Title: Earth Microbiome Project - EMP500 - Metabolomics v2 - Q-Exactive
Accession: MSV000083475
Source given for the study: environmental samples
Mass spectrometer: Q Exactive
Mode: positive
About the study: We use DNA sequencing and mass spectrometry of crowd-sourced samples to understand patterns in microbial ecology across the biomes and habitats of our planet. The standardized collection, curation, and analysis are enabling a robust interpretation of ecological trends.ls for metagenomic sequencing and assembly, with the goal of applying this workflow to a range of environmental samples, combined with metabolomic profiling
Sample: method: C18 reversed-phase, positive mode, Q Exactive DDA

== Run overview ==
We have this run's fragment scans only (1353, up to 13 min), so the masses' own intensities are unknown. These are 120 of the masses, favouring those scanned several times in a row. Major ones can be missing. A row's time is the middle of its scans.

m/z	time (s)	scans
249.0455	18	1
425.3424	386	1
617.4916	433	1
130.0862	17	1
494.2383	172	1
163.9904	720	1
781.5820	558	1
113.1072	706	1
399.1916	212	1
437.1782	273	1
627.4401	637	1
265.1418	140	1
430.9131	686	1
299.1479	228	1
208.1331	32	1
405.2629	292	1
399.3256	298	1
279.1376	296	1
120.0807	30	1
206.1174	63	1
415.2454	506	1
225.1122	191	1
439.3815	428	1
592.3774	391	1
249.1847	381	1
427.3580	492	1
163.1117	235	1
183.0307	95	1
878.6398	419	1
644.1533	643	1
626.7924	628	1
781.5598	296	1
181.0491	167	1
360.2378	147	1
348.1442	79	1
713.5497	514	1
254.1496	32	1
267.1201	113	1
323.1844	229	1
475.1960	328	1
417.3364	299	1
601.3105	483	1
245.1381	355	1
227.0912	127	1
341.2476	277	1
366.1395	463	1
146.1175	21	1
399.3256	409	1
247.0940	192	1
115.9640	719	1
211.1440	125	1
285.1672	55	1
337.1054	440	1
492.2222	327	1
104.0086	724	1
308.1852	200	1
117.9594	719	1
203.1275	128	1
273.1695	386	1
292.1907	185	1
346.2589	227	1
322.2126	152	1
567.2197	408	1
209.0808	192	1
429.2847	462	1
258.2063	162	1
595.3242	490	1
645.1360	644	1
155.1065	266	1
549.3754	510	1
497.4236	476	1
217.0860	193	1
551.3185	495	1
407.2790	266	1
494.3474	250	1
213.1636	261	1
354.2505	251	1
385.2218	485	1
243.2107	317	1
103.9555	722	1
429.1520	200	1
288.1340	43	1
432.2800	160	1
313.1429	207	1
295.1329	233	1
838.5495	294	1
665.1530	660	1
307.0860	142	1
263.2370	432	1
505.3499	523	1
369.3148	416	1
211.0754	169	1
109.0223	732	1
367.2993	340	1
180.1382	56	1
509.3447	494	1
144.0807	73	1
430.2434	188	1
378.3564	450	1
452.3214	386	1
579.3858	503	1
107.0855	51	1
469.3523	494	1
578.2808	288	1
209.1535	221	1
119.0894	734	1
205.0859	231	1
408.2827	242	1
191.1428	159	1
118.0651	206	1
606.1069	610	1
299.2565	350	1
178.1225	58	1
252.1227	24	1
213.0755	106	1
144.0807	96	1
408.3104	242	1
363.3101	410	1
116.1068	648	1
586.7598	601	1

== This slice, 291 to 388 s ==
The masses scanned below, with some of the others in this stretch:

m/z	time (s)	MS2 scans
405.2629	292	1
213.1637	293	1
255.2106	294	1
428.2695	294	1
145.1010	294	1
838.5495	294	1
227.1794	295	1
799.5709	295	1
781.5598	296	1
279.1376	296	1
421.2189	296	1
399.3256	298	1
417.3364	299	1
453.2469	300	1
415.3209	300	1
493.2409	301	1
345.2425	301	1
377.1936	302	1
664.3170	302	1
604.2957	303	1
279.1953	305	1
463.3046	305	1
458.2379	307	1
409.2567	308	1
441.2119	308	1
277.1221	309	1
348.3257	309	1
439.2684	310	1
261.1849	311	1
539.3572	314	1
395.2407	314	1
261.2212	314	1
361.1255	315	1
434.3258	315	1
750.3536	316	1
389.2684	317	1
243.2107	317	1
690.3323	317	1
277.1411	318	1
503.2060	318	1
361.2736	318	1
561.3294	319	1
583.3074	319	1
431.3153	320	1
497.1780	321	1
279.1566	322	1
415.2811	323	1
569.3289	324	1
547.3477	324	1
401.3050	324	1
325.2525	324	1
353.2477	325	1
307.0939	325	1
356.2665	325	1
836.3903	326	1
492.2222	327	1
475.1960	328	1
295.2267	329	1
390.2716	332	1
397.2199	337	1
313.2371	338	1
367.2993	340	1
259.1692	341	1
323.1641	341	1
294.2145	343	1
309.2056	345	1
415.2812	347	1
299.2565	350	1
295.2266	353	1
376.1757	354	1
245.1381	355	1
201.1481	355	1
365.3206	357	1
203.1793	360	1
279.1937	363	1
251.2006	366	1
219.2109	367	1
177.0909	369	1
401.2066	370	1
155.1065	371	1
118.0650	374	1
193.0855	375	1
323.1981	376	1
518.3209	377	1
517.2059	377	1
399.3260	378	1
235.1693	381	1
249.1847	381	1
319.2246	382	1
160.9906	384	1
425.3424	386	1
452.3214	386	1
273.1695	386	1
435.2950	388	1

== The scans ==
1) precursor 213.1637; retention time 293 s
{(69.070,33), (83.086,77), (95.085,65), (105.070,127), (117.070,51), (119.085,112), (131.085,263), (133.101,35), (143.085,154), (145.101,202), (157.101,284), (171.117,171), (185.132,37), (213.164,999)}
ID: Composition C16H21+; not identified further. Confidence 1.00.
Peak assignments: 213.164 = C16H21+ precursor; 185.132 = C14H17+ (C2H4 lost); 171.117 = C13H15+ (C3H6 lost); 157.101 = C12H13+ (C4H8 lost); 145.101 = C11H13+ (C5H8 lost); 143.085 = C11H11+ (C5H10 lost); 133.101 = C10H13+ (C6H8 lost); 131.085 = C10H11+ (C6H10 lost); 119.085 = C9H11+ (C7H10 lost); 117.070 = C9H9+ (C7H12 lost); 105.070 = C8H9+; 95.085 = C7H11+; 83.086 = C6H11+; 69.070 = C5H9+

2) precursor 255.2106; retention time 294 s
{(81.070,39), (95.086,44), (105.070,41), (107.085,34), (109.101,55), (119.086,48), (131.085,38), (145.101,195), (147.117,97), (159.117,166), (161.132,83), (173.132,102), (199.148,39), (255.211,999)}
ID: Composition C19H27+; not identified further. Confidence 1.00. Likely class: Steroids and steroid derivatives.
Peak assignments: 255.211 = C19H27+ precursor; 199.148 = C15H19+ (C4H8 lost); 173.132 = C13H17+ (C6H10 lost); 161.132 = C12H17+ (C7H10 lost); 159.117 = C12H15+ (C7H12 lost); 147.117 = C11H15+; 145.101 = C11H13+; 131.085 = C10H11+; 119.086 = C9H11+; 109.101 = C8H13+; 107.085 = C8H11+; 105.070 = C8H9+; 95.086 = C7H11+; 81.070 = C6H9+

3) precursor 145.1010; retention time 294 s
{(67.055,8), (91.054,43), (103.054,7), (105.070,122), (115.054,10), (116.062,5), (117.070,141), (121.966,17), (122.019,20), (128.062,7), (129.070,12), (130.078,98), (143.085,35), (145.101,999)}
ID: Composition C11H13+; not identified further. Confidence 1.00.
Peak assignments: 145.101 = C11H13+ precursor; 130.078 = C10H10+•; 129.070 = C10H9+ (CH4 lost); 117.070 = C9H9+ (C2H4 lost); 115.054 = C9H7+ (C2H6 lost); 105.070 = C8H9+ (C3H4 lost); 103.054 = C8H7+ (C3H6 lost); 91.054 = C7H7+ (C4H6 lost); 67.055 = C5H7+ (C6H6 lost)

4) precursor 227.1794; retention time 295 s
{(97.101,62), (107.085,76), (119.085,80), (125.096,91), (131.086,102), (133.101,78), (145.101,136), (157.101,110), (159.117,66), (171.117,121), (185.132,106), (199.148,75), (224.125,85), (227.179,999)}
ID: Composition C17H23+; not identified further. Confidence 1.00.
Peak assignments: 227.179 = C17H23+ precursor; 199.148 = C15H19+ (C2H4 lost); 185.132 = C14H17+ (C3H6 lost); 171.117 = C13H15+ (C4H8 lost); 159.117 = C12H15+ (C5H8 lost); 157.101 = C12H13+ (C5H10 lost); 145.101 = C11H13+ (C6H10 lost); 133.101 = C10H13+ (C7H10 lost); 131.086 = C10H11+ (C7H12 lost); 119.085 = C9H11+; 107.085 = C8H11+; 97.101 = C7H13+

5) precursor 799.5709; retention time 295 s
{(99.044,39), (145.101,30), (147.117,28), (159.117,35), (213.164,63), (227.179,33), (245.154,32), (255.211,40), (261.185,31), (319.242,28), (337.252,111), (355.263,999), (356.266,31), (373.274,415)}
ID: Best ion formula, uncertain: C48H79O9+. This ion alone may not settle the call. Confidence 0.80.
Peak assignments: 373.274 = C24H37O3+; 355.263 = C24H35O2+; 337.252 = C24H33O+; 255.211 = C19H27+; 213.164 = C16H21+

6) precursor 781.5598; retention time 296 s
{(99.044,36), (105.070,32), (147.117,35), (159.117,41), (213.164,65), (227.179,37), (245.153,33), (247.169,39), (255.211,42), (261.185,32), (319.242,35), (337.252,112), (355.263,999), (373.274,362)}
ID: Composition C48H77O8+; not identified further. Confidence 1.00. Likely class: Steroids and steroid derivatives.
Peak assignments: 373.274 = C24H37O3+; 355.263 = C24H35O2+; 337.252 = C24H33O+; 255.211 = C19H27+; 213.164 = C16H21+; 159.117 = C12H15+

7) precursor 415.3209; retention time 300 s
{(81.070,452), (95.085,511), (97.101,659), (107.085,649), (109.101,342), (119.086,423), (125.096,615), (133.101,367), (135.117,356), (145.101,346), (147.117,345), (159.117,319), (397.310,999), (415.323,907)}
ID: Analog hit: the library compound | CCOC(=O)CCC(C)C1CCC2C3CCC4CC(O)CCC4(C)C3CC(O)C12C | [M+H-H2O]+ | delta +12.0000 | +C. (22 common, 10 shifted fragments) Ion formula C27H43O3+. Treat the relationship as a lead only.
Peak assignments: 415.323 = C27H43O3+ precursor; 397.310 = C27H41O2+ (H2O lost); 159.117 = C12H15+; 147.117 = C11H15+; 145.101 = C11H13+; 135.117 = C10H15+; 133.101 = C10H13+; 119.086 = C9H11+; 109.101 = C8H13+; 107.085 = C8H11+; 95.085 = C7H11+; 81.070 = C6H9+

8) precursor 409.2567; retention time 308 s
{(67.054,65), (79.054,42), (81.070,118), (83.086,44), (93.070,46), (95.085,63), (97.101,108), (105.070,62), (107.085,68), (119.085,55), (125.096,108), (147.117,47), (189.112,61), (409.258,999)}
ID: The ion is best explained as C23H37O6+.
Peak assignments: 409.258 = C23H37O6+ precursor; 189.112 = C9H17O4+; 147.117 = C11H15+; 125.096 = C8H13O+; 119.085 = C9H11+; 107.085 = C8H11+; 105.070 = C8H9+; 97.101 = C7H13+; 95.085 = C7H11+; 93.070 = C7H9+; 83.086 = C6H11+; 81.070 = C6H9+; 79.054 = C6H7+; 67.054 = C5H7+

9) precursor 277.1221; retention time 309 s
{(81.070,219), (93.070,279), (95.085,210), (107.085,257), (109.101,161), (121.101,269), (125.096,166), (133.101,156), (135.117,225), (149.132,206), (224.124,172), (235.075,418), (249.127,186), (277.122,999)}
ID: Best ion formula, uncertain: C19H17O2+. The call may need more than this one scan. Confidence 0.75.
Structure candidates for C19H18O3 [M+H-H2O]+, most likely first: Tanshinone Iia, Cc1coc2c1C(=O)C(=O)c1c-2ccc2c1CCCC2(C)C: 15%; not listed: 85%
Peak assignments: 277.122 = C19H17O2+ precursor; 249.127 = C18H17O+ (CO lost); 235.075 = C16H11O2+ (C3H6 lost); 107.085 = C8H11+; 95.085 = C7H11+; 93.070 = C7H9+; 81.070 = C6H9+

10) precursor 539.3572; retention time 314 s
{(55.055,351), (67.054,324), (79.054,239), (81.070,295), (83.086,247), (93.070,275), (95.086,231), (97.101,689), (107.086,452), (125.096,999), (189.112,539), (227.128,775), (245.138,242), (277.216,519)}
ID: Best ion formula, uncertain: C30H51O8+. Confidence 0.88.
Peak assignments: 277.216 = C18H29O2+; 245.138 = C12H21O5+; 227.128 = C12H19O4+; 189.112 = C9H17O4+; 125.096 = C8H13O+; 107.086 = C8H11+; 97.101 = C7H13+; 95.086 = C7H11+; 93.070 = C7H9+; 83.086 = C6H11+; 81.070 = C6H9+; 79.054 = C6H7+; 67.054 = C5H7+; 55.055 = C4H7+

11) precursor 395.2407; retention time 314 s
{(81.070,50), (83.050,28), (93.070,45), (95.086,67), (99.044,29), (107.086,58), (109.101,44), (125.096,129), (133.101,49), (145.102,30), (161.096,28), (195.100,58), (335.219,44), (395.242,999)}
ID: Ion C20H36NaO6+, likely [M+Na]+ of C20H36O6; structure open. A better scan would help confirm this. Confidence 0.72.
Peak assignments: 395.242 = C20H36NaO6+ precursor; 335.219 = C18H32NaO4+ (C2H4O2 lost); 195.100 = C9H16NaO3+; 161.096 = C11H13O+; 145.102 = C11H13+; 133.101 = C10H13+; 125.096 = C8H13O+; 109.101 = C8H13+; 107.086 = C8H11+; 99.044 = C5H7O2+; 95.086 = C7H11+; 93.070 = C7H9+; 83.050 = C5H7O+; 81.070 = C6H9+

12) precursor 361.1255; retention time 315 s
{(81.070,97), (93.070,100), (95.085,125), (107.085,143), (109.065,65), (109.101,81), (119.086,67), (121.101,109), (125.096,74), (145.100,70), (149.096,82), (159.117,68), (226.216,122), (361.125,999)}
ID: Best ion formula, uncertain: C17H22NaO7+. Confidence 0.54.
Peak assignments: 361.125 = C17H22NaO7+ precursor; 159.117 = C12H15+; 149.096 = C10H13O+; 145.100 = C11H13+; 125.096 = C8H13O+; 121.101 = C9H13+; 119.086 = C9H11+; 109.101 = C8H13+; 109.065 = C7H9O+; 107.085 = C8H11+; 95.085 = C7H11+; 93.070 = C7H9+; 81.070 = C6H9+

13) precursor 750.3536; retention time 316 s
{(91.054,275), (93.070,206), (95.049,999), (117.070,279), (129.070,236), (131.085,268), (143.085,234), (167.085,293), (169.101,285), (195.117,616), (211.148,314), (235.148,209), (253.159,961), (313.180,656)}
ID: Ion C34H56NO17+, likely [M+NH4]+ of C34H52O17; structure open. Confidence 0.75.
Peak assignments: 313.180 = C20H25O3+; 253.159 = C18H21O+; 235.148 = C18H19+; 211.148 = C16H19+; 195.117 = C15H15+; 169.101 = C13H13+; 167.085 = C13H11+; 143.085 = C11H11+; 131.085 = C10H11+; 129.070 = C10H9+; 117.070 = C9H9+; 95.049 = C6H7O+; 93.070 = C7H9+; 91.054 = C7H7+

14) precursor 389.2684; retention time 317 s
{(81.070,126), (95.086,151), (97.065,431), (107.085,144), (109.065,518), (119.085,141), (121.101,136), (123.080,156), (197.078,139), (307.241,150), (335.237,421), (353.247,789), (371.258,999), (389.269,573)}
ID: Tentatively 12beta-Hydroxy-3-oxochol-4-en-24-oic Acid, CC(CCC(=O)O)C1CCC2C3CCC4=CC(=O)CCC4(C)C3CC(O)C12C or a related isomer (C24H36O4, [M+H]+). Confidence 0.51. Likely class: Steroids and steroid derivatives.
Structure candidates for C24H36O4 [M+H]+, most likely first: 12beta-Hydroxy-3-oxochol-4-en-24-oic Acid, CC(CCC(=O)O)C1CCC2C3CCC4=CC(=O)CCC4(C)C3CC(O)C12C: 34%; 7alpha-hydroxy-3-oxochol-4-en-24-oate, CC(CCC(=O)O)C1CCC2C3C(O)CC4=CC(=O)CCC4(C)C3CCC12C: 9%; CC(CCC(=O)O)C1CCC2C3CCC4=CC(=O)CCC4(C)C3(O)CCC12C: 6%; 6beta-Hydroxy-3-oxochol-4-en-24-oic Acid, CC(CCC(=O)O)C1CCC2C3CC(O)C4=CC(=O)CCC4(C)C3CCC12C: 6%; not listed: 45%
Peak assignments: 389.269 = C24H37O4+ precursor; 371.258 = C24H35O3+ (H2O lost); 353.247 = C24H33O2+ (2 H2O lost); 335.237 = C24H31O+ (3 H2O lost); 123.080 = C8H11O+; 121.101 = C9H13+; 119.085 = C9H11+; 109.065 = C7H9O+; 107.085 = C8H11+; 97.065 = C6H9O+; 95.086 = C7H11+; 81.070 = C6H9+

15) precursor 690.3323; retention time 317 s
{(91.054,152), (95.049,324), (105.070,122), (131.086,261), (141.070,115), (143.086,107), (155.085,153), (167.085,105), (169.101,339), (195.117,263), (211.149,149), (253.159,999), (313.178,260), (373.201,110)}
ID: Ion C32H52NO15+, likely [M+NH4]+ of C32H48O15; structure open. Confidence 0.81.
Peak assignments: 373.201 = C22H29O5+; 253.159 = C18H21O+; 211.149 = C16H19+; 195.117 = C15H15+; 169.101 = C13H13+; 167.085 = C13H11+; 155.085 = C12H11+; 143.086 = C11H11+; 141.070 = C11H9+; 131.086 = C10H11+; 105.070 = C8H9+; 95.049 = C6H7O+; 91.054 = C7H7+

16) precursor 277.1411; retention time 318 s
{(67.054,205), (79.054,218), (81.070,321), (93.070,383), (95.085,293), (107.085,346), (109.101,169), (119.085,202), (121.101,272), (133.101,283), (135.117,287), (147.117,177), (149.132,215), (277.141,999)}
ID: Ion C14H22NaO4+, likely [M+Na]+ of C14H22O4; structure open. Confidence 0.79.
Peak assignments: 277.141 = C14H22NaO4+ precursor; 149.132 = C11H17+; 147.117 = C11H15+; 135.117 = C10H15+; 133.101 = C10H13+; 121.101 = C9H13+; 119.085 = C9H11+; 109.101 = C8H13+; 107.085 = C8H11+; 95.085 = C7H11+; 93.070 = C7H9+; 81.070 = C6H9+; 79.054 = C6H7+; 67.054 = C5H7+

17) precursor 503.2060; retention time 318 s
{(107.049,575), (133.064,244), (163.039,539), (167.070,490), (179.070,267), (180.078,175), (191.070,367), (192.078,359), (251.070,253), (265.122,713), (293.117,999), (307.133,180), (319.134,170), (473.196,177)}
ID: Composition C30H31O7+; not identified further. Confidence 0.95.
Peak assignments: 473.196 = C29H29O6+ (CH2O lost); 307.133 = C20H19O3+; 293.117 = C19H17O3+; 265.122 = C18H17O2+; 251.070 = C16H11O3+; 192.078 = C11H12O3+•; 191.070 = C11H11O3+; 180.078 = C10H12O3+•; 179.070 = C10H11O3+; 167.070 = C9H11O3+; 163.039 = C9H7O3+; 133.064 = C9H9O+; 107.049 = C7H7O+

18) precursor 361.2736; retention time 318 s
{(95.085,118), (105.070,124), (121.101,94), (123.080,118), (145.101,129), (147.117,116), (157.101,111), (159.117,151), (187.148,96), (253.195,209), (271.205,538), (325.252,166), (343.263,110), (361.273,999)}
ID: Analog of Dihydrotestosterone (CC12CCC3C(CCC4CC(=O)CCC43C)C1CCC2O); mass difference +70.0419, +C4H6O. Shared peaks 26, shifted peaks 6. So [M+H]+ of C23H36O3. The formula is firmer than the structure.
Peak assignments: 361.273 = C23H37O3+ precursor; 343.263 = C23H35O2+ (H2O lost); 325.252 = C23H33O+ (2 H2O lost); 271.205 = C19H27O+ (C4H10O2 lost); 187.148 = C14H19+; 159.117 = C12H15+; 157.101 = C12H13+; 147.117 = C11H15+; 145.101 = C11H13+; 121.101 = C9H13+; 105.070 = C8H9+; 95.085 = C7H11+

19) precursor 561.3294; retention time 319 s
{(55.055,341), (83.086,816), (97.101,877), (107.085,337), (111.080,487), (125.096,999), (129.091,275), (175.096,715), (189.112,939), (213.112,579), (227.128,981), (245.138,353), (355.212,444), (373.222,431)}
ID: Best ion formula, uncertain: C28H49O11+.
Peak assignments: 373.222 = C19H33O7+; 355.212 = C19H31O6+; 245.138 = C12H21O5+; 227.128 = C12H19O4+; 213.112 = C11H17O4+; 189.112 = C9H17O4+; 175.096 = C8H15O4+; 129.091 = C7H13O2+; 125.096 = C8H13O+; 111.080 = C7H11O+; 107.085 = C8H11+; 97.101 = C7H13+; 83.086 = C6H11+; 55.055 = C4H7+

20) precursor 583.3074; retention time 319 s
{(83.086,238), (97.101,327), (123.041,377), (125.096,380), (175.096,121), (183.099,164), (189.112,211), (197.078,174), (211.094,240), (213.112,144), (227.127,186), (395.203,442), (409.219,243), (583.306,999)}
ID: Best ion formula, uncertain: C28H48NaO11+. Confidence 0.51.
Peak assignments: 583.306 = C28H48NaO11+ precursor; 409.219 = C20H34NaO7+; 395.203 = C19H32NaO7+; 227.127 = C12H19O4+; 213.112 = C11H17O4+; 211.094 = C9H16NaO4+; 197.078 = C8H14NaO4+; 189.112 = C9H17O4+; 183.099 = C8H16NaO3+; 175.096 = C8H15O4+; 125.096 = C8H13O+; 123.041 = C5H8NaO2+; 97.101 = C7H13+; 83.086 = C6H11+

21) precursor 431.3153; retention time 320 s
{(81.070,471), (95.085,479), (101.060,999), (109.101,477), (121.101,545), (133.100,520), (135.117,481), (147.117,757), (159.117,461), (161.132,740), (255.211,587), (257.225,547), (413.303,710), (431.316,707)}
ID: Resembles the [M+H-H2O]+ spectrum of Tigogenin (CC1CCC2(OC1)OC1CC3C4CCC5CC(O)CCC5(C)C4CCC3(C)C1C2C, m/z 399.3258); the precursor differs by +O2. 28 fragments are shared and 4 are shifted. Ion formula C27H43O4+. Treat the relationship as a lead only.
Peak assignments: 431.316 = C27H43O4+ precursor; 255.211 = C19H27+; 161.132 = C12H17+; 159.117 = C12H15+; 147.117 = C11H15+; 135.117 = C10H15+; 133.100 = C10H13+; 121.101 = C9H13+; 109.101 = C8H13+; 101.060 = C5H9O2+; 95.085 = C7H11+; 81.070 = C6H9+

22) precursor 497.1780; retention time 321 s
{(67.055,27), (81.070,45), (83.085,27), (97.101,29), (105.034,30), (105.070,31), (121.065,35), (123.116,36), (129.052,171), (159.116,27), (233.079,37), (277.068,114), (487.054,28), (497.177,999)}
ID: Best ion formula, uncertain: C25H30NaO9+. A better scan would help confirm this. Confidence 0.77.
Peak assignments: 497.177 = C25H30NaO9+ precursor; 277.068 = C12H14NaO6+; 233.079 = C11H14NaO4+; 159.116 = C12H15+; 129.052 = C4H10NaO3+; 123.116 = C9H15+; 121.065 = C8H9O+; 105.070 = C8H9+; 105.034 = C7H5O+; 97.101 = C7H13+; 83.085 = C6H11+; 81.070 = C6H9+; 67.055 = C5H7+

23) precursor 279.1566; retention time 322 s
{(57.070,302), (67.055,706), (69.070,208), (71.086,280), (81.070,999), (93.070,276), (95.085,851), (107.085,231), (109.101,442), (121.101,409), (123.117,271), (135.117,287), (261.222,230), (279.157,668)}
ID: Best ion formula, uncertain: C14H24NaO4+. Confidence 0.59.
Peak assignments: 279.157 = C14H24NaO4+ precursor; 135.117 = C10H15+; 123.117 = C9H15+; 121.101 = C9H13+; 109.101 = C8H13+; 107.085 = C8H11+; 95.085 = C7H11+; 93.070 = C7H9+; 81.070 = C6H9+; 71.086 = C5H11+; 69.070 = C5H9+; 67.055 = C5H7+; 57.070 = C4H9+

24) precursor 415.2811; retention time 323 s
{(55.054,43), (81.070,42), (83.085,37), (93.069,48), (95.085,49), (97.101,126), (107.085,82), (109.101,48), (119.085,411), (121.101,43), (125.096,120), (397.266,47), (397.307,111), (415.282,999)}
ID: Ion C24H40NaO4+, likely [M+Na]+ of C24H40O4; structure open. Confidence 1.00.
Structure candidates for C24H40O4 [M+Na]+, most likely first: Deoxycholic acid, CC(CCC(=O)O)C1CCC2C3CCC4CC(O)CCC4(C)C3CC(O)C12C: 20%; CCCCCC=CCC(O)C=CC=CC1CCCCC1C(O)CCCC(=O)O: 8%; CC(CCC(=O)O)C1CC(O)C2C3CCC4CC(O)CCC4(C)C3CCC12C: 6%; Avideoxycholic acid, CC(CCC(=O)O)C1C(O)CC2C3CCC4CC(O)CCC4(C)C3CCC21C: 6%; CCCCC1(C(O)C=CC2CCC(=O)C2CCCCCCCC(=O)O)CCC1: 6%; not listed: 54%
Peak assignments: 415.282 = C24H40NaO4+ precursor; 125.096 = C8H13O+; 121.101 = C9H13+; 119.085 = C9H11+; 109.101 = C8H13+; 107.085 = C8H11+; 97.101 = C7H13+; 95.085 = C7H11+; 93.069 = C7H9+; 83.085 = C6H11+; 81.070 = C6H9+; 55.054 = C4H7+

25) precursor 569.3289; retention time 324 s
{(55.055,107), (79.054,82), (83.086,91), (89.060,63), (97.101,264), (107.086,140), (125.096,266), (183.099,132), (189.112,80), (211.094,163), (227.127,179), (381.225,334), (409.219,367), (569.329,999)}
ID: Best ion formula, uncertain: C28H50NaO10+.
Peak assignments: 569.329 = C28H50NaO10+ precursor; 409.219 = C20H34NaO7+; 381.225 = C19H34NaO6+; 227.127 = C12H19O4+; 211.094 = C9H16NaO4+; 189.112 = C9H17O4+; 183.099 = C8H16NaO3+; 125.096 = C8H13O+; 107.086 = C8H11+; 97.101 = C7H13+; 89.060 = C4H9O2+; 83.086 = C6H11+; 79.054 = C6H7+; 55.055 = C4H7+

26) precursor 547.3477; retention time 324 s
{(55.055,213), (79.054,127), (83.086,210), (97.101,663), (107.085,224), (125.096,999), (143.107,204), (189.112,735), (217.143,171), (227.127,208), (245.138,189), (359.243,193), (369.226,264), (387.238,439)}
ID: Ion C28H51O10+, likely [M+H]+ of C28H50O10; structure open. Confidence 0.83.
Peak assignments: 387.238 = C20H35O7+; 369.226 = C20H33O6+; 359.243 = C19H35O6+; 245.138 = C12H21O5+; 227.127 = C12H19O4+; 217.143 = C11H21O4+; 189.112 = C9H17O4+; 143.107 = C8H15O2+; 125.096 = C8H13O+; 107.085 = C8H11+; 97.101 = C7H13+; 83.086 = C6H11+; 79.054 = C6H7+; 55.055 = C4H7+

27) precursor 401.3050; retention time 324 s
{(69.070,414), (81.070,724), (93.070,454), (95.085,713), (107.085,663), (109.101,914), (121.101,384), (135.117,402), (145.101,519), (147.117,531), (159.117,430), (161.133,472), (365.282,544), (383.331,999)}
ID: Composition C26H41O3+; not identified further. Confidence 1.00. Likely class: Steroids and steroid derivatives.
Structure candidates, most likely first: Inecalcitol, CC(CC#CC(C)(C)O)C1CCC2C(=CC=C3CC(O)CC(O)C3)CCCC21C as [M+H]+: 11%; Dihomoavicholic acid, CC(CCCCC(=O)O)C1C(O)CC2C3C(O)CC4CC(O)CCC4(C)C3CCC21C as [M+H-2H2O]+: 6%; CC(CCCCC(=O)O)C1CCC2C3C(O)C(O)C4CC(O)CCC4(C)C3CCC12C as [M+H-2H2O]+: 5%; not listed: 78%
Peak assignments: 161.133 = C12H17+; 159.117 = C12H15+; 147.117 = C11H15+; 145.101 = C11H13+; 135.117 = C10H15+; 121.101 = C9H13+; 109.101 = C8H13+; 107.085 = C8H11+; 95.085 = C7H11+; 93.070 = C7H9+; 81.070 = C6H9+; 69.070 = C5H9+

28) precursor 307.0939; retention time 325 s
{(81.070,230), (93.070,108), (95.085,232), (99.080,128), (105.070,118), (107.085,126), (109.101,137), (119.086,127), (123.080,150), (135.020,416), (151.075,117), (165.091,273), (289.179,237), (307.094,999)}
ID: Ion C17H16NaO4+, likely [M+Na]+ of C17H16O4; structure open. Confidence 0.74.
Peak assignments: 307.094 = C17H16NaO4+ precursor; 165.091 = C10H13O2+; 151.075 = C9H11O2+; 123.080 = C8H11O+; 119.086 = C9H11+; 107.085 = C8H11+; 105.070 = C8H9+; 99.080 = C6H11O+; 95.085 = C7H11+; 93.070 = C7H9+; 81.070 = C6H9+

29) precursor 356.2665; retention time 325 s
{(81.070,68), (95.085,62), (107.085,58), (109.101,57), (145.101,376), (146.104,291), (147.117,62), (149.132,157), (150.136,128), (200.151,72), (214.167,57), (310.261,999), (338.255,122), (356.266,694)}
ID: Composition C24H35O2+; not identified further. What was isolated is the M+1 isotope of that ion.

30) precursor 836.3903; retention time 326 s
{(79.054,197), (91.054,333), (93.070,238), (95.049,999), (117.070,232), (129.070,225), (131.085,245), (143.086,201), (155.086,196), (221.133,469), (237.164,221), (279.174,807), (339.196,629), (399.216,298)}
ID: Small ions: 155.086 C12H11+, 143.086 C11H11+, 131.085 C10H11+, 129.070 C10H9+, 117.070 C9H9+, 95.049 C6H7O+, 93.070 C7H9+, 91.054 C7H7+, 79.054 C6H7+. Commonly read as 91.054 (benzyl or tropylium), though other structures fit.

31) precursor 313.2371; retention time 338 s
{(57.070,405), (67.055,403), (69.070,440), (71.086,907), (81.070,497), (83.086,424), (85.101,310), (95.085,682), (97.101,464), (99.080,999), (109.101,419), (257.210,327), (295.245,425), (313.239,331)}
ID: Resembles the [M+H]+ spectrum of MG 16:1 (m/z 329.2686); the precursor differs by -CH4. (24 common, 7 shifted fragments) So [M+H]+ of C18H32O4. The scaffold is a hypothesis.
Peak assignments: 313.239 = C18H33O4+ precursor; 109.101 = C8H13+; 97.101 = C7H13+; 95.085 = C7H11+; 85.101 = C6H13+; 83.086 = C6H11+; 81.070 = C6H9+; 71.086 = C5H11+; 69.070 = C5H9+; 67.055 = C5H7+; 57.070 = C4H9+

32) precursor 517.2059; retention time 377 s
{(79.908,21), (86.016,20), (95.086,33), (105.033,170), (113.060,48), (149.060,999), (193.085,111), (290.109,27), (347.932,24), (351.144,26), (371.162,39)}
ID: Best ion formula, uncertain: C27H33O10+. Confidence 0.90. Likely class: Benzene and substituted derivatives.
Structure candidates for C27H32O10 [M+H]+, most likely first: O=C(CCCC(=O)OCCOCCOC(=O)c1ccccc1)OCCOCCOC(=O)c1ccccc1 (in silico): 15%; CC(C)(C(=O)OCCOCCOC(=O)c1ccccc1)C(=O)OCCOCCOC(=O)c1ccccc1 (in silico): 3%; not listed: 82%
Peak assignments: 193.085 = C11H13O3+; 149.060 = C9H9O2+; 113.060 = C6H9O2+; 105.033 = C7H5O+

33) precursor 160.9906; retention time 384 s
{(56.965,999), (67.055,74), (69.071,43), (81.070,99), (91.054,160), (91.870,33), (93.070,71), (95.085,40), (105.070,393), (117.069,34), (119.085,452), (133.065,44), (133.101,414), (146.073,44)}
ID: Not annotated.

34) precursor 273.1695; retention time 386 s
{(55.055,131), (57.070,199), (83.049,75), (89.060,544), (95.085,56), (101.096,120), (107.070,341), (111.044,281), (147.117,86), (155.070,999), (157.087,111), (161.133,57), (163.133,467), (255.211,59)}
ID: Best ion formula, uncertain: C14H25O5+. Confidence 0.83.
Structure candidates for C14H26O6 [M+H-H2O]+, most likely first: 6-[2-(2-butoxyethoxy)ethoxy]-6-oxohexanoic acid, CCCCOCCOCCOC(=O)CCCCC(=O)O: 14%; not listed: 86%
Peak assignments: 163.133 = C8H19O3+; 161.133 = C12H17+; 155.070 = C8H11O3+; 147.117 = C11H15+; 111.044 = C6H7O2+; 107.070 = C4H11O3+; 101.096 = C6H13O+; 95.085 = C7H11+; 89.060 = C4H9O2+; 83.049 = C5H7O+; 57.070 = C4H9+; 55.055 = C4H7+

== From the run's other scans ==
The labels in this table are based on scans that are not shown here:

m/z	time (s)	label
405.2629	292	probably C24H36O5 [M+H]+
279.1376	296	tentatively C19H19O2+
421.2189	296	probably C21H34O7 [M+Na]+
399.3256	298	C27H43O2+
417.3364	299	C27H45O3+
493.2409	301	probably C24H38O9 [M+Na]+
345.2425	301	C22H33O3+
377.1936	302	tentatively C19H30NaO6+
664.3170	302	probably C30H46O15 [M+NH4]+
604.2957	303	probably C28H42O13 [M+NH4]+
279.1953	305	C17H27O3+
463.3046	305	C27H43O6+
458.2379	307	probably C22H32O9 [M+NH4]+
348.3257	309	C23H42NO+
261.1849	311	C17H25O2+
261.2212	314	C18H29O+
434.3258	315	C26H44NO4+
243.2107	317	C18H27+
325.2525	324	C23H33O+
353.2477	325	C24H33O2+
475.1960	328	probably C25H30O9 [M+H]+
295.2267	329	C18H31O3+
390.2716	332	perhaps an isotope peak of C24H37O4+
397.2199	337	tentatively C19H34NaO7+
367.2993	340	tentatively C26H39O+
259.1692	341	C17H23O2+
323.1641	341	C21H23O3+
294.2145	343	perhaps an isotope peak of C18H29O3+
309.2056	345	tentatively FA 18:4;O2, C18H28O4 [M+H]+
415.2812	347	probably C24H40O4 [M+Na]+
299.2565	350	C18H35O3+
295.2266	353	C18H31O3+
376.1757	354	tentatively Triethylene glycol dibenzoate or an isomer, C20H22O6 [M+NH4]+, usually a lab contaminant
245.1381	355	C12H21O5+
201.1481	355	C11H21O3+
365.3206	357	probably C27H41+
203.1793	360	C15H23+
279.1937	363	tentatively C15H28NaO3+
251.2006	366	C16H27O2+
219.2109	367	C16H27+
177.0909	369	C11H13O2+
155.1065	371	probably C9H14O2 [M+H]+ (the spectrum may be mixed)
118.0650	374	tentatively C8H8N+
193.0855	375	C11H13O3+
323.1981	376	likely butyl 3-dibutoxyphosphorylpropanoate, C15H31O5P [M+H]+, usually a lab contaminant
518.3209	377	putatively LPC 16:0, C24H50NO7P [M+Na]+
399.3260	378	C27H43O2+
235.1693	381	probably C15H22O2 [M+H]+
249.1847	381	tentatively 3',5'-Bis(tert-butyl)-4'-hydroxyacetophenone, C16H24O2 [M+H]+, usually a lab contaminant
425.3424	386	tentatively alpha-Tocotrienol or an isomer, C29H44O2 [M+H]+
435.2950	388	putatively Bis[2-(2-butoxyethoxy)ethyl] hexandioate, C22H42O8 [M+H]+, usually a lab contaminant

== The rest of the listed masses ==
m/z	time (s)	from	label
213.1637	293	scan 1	C16H21+
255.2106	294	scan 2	C19H27+
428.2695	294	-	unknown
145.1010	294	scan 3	C11H13+
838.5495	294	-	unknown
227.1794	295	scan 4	C17H23+
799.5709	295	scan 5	tentatively C48H79O9+
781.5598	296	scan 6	C48H77O8+
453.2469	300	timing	probably [M+H-H2O]+ of the molecule that gives 493.2409 (C24H38O9)
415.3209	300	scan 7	C27H43O3+
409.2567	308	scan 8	C23H37O6+
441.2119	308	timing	probably [M+H]+ of the molecule that gives 458.2379 (C22H32O9)
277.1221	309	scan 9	tentatively C19H17O2+
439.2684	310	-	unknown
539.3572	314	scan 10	tentatively C30H51O8+
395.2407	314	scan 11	probably C20H36O6 [M+Na]+
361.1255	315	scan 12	tentatively C17H22NaO7+
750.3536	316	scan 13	probably C34H52O17 [M+NH4]+
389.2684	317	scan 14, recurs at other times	tentatively 12beta-Hydroxy-3-oxochol-4-en-24-oic Acid or an isomer, C24H36O4 [M+H]+ (perhaps background, or a peak's tail)
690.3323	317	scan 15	probably C32H48O15 [M+NH4]+
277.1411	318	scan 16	probably C14H22O4 [M+Na]+
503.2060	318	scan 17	C30H31O7+
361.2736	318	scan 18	probably C23H36O3 [M+H]+
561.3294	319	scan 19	tentatively C28H49O11+
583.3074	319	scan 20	tentatively C28H48NaO11+
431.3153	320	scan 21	C27H43O4+
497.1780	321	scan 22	tentatively C25H30NaO9+
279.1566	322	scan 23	tentatively C14H24NaO4+
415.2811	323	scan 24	probably C24H40O4 [M+Na]+
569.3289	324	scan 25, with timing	probably [M+Na]+ of the molecule that gives 547.3477 (C28H50O10)
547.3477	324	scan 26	probably C28H50O10 [M+H]+
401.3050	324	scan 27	C26H41O3+
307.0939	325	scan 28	probably C17H16O4 [M+Na]+
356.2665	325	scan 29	perhaps an isotope peak of C24H35O2+
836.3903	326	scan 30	unknown
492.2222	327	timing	probably [M+NH4]+ of the molecule that gives 475.1960 (C25H30O9)
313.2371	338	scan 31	probably C18H32O4 [M+H]+
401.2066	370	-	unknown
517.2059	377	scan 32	tentatively C27H33O10+
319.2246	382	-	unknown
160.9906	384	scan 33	unknown
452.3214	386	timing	probably [M+NH4]+ of the molecule that gives 435.2950 (putatively Bis[2-(2-butoxyethoxy)ethyl] hexandioate), usually a lab contaminant
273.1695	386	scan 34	tentatively C14H25O5+

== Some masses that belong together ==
- At 301 s, 2 masses probably come from one molecule, C24H38O9: 493.2409 [M+Na]+ and 453.2469 [M+H-H2O]+.
- At 307 s, 2 masses probably come from one molecule, C22H32O9: 458.2379 [M+NH4]+ and 441.2119 [M+H]+.
- At 324 s, 2 masses probably come from one molecule, C28H50O10: 547.3477 [M+H]+ and 569.3289 [M+Na]+.
- At 328 s, 2 masses probably come from one molecule, C25H30O9: 475.1960 [M+H]+ and 492.2222 [M+NH4]+.
- At 388 s, 2 masses probably come from one molecule, putatively Bis[2-(2-butoxyethoxy)ethyl] hexandioate (C22H42O8), usually a lab contaminant: 435.2950 [M+H]+ and 452.3214 [M+NH4]+.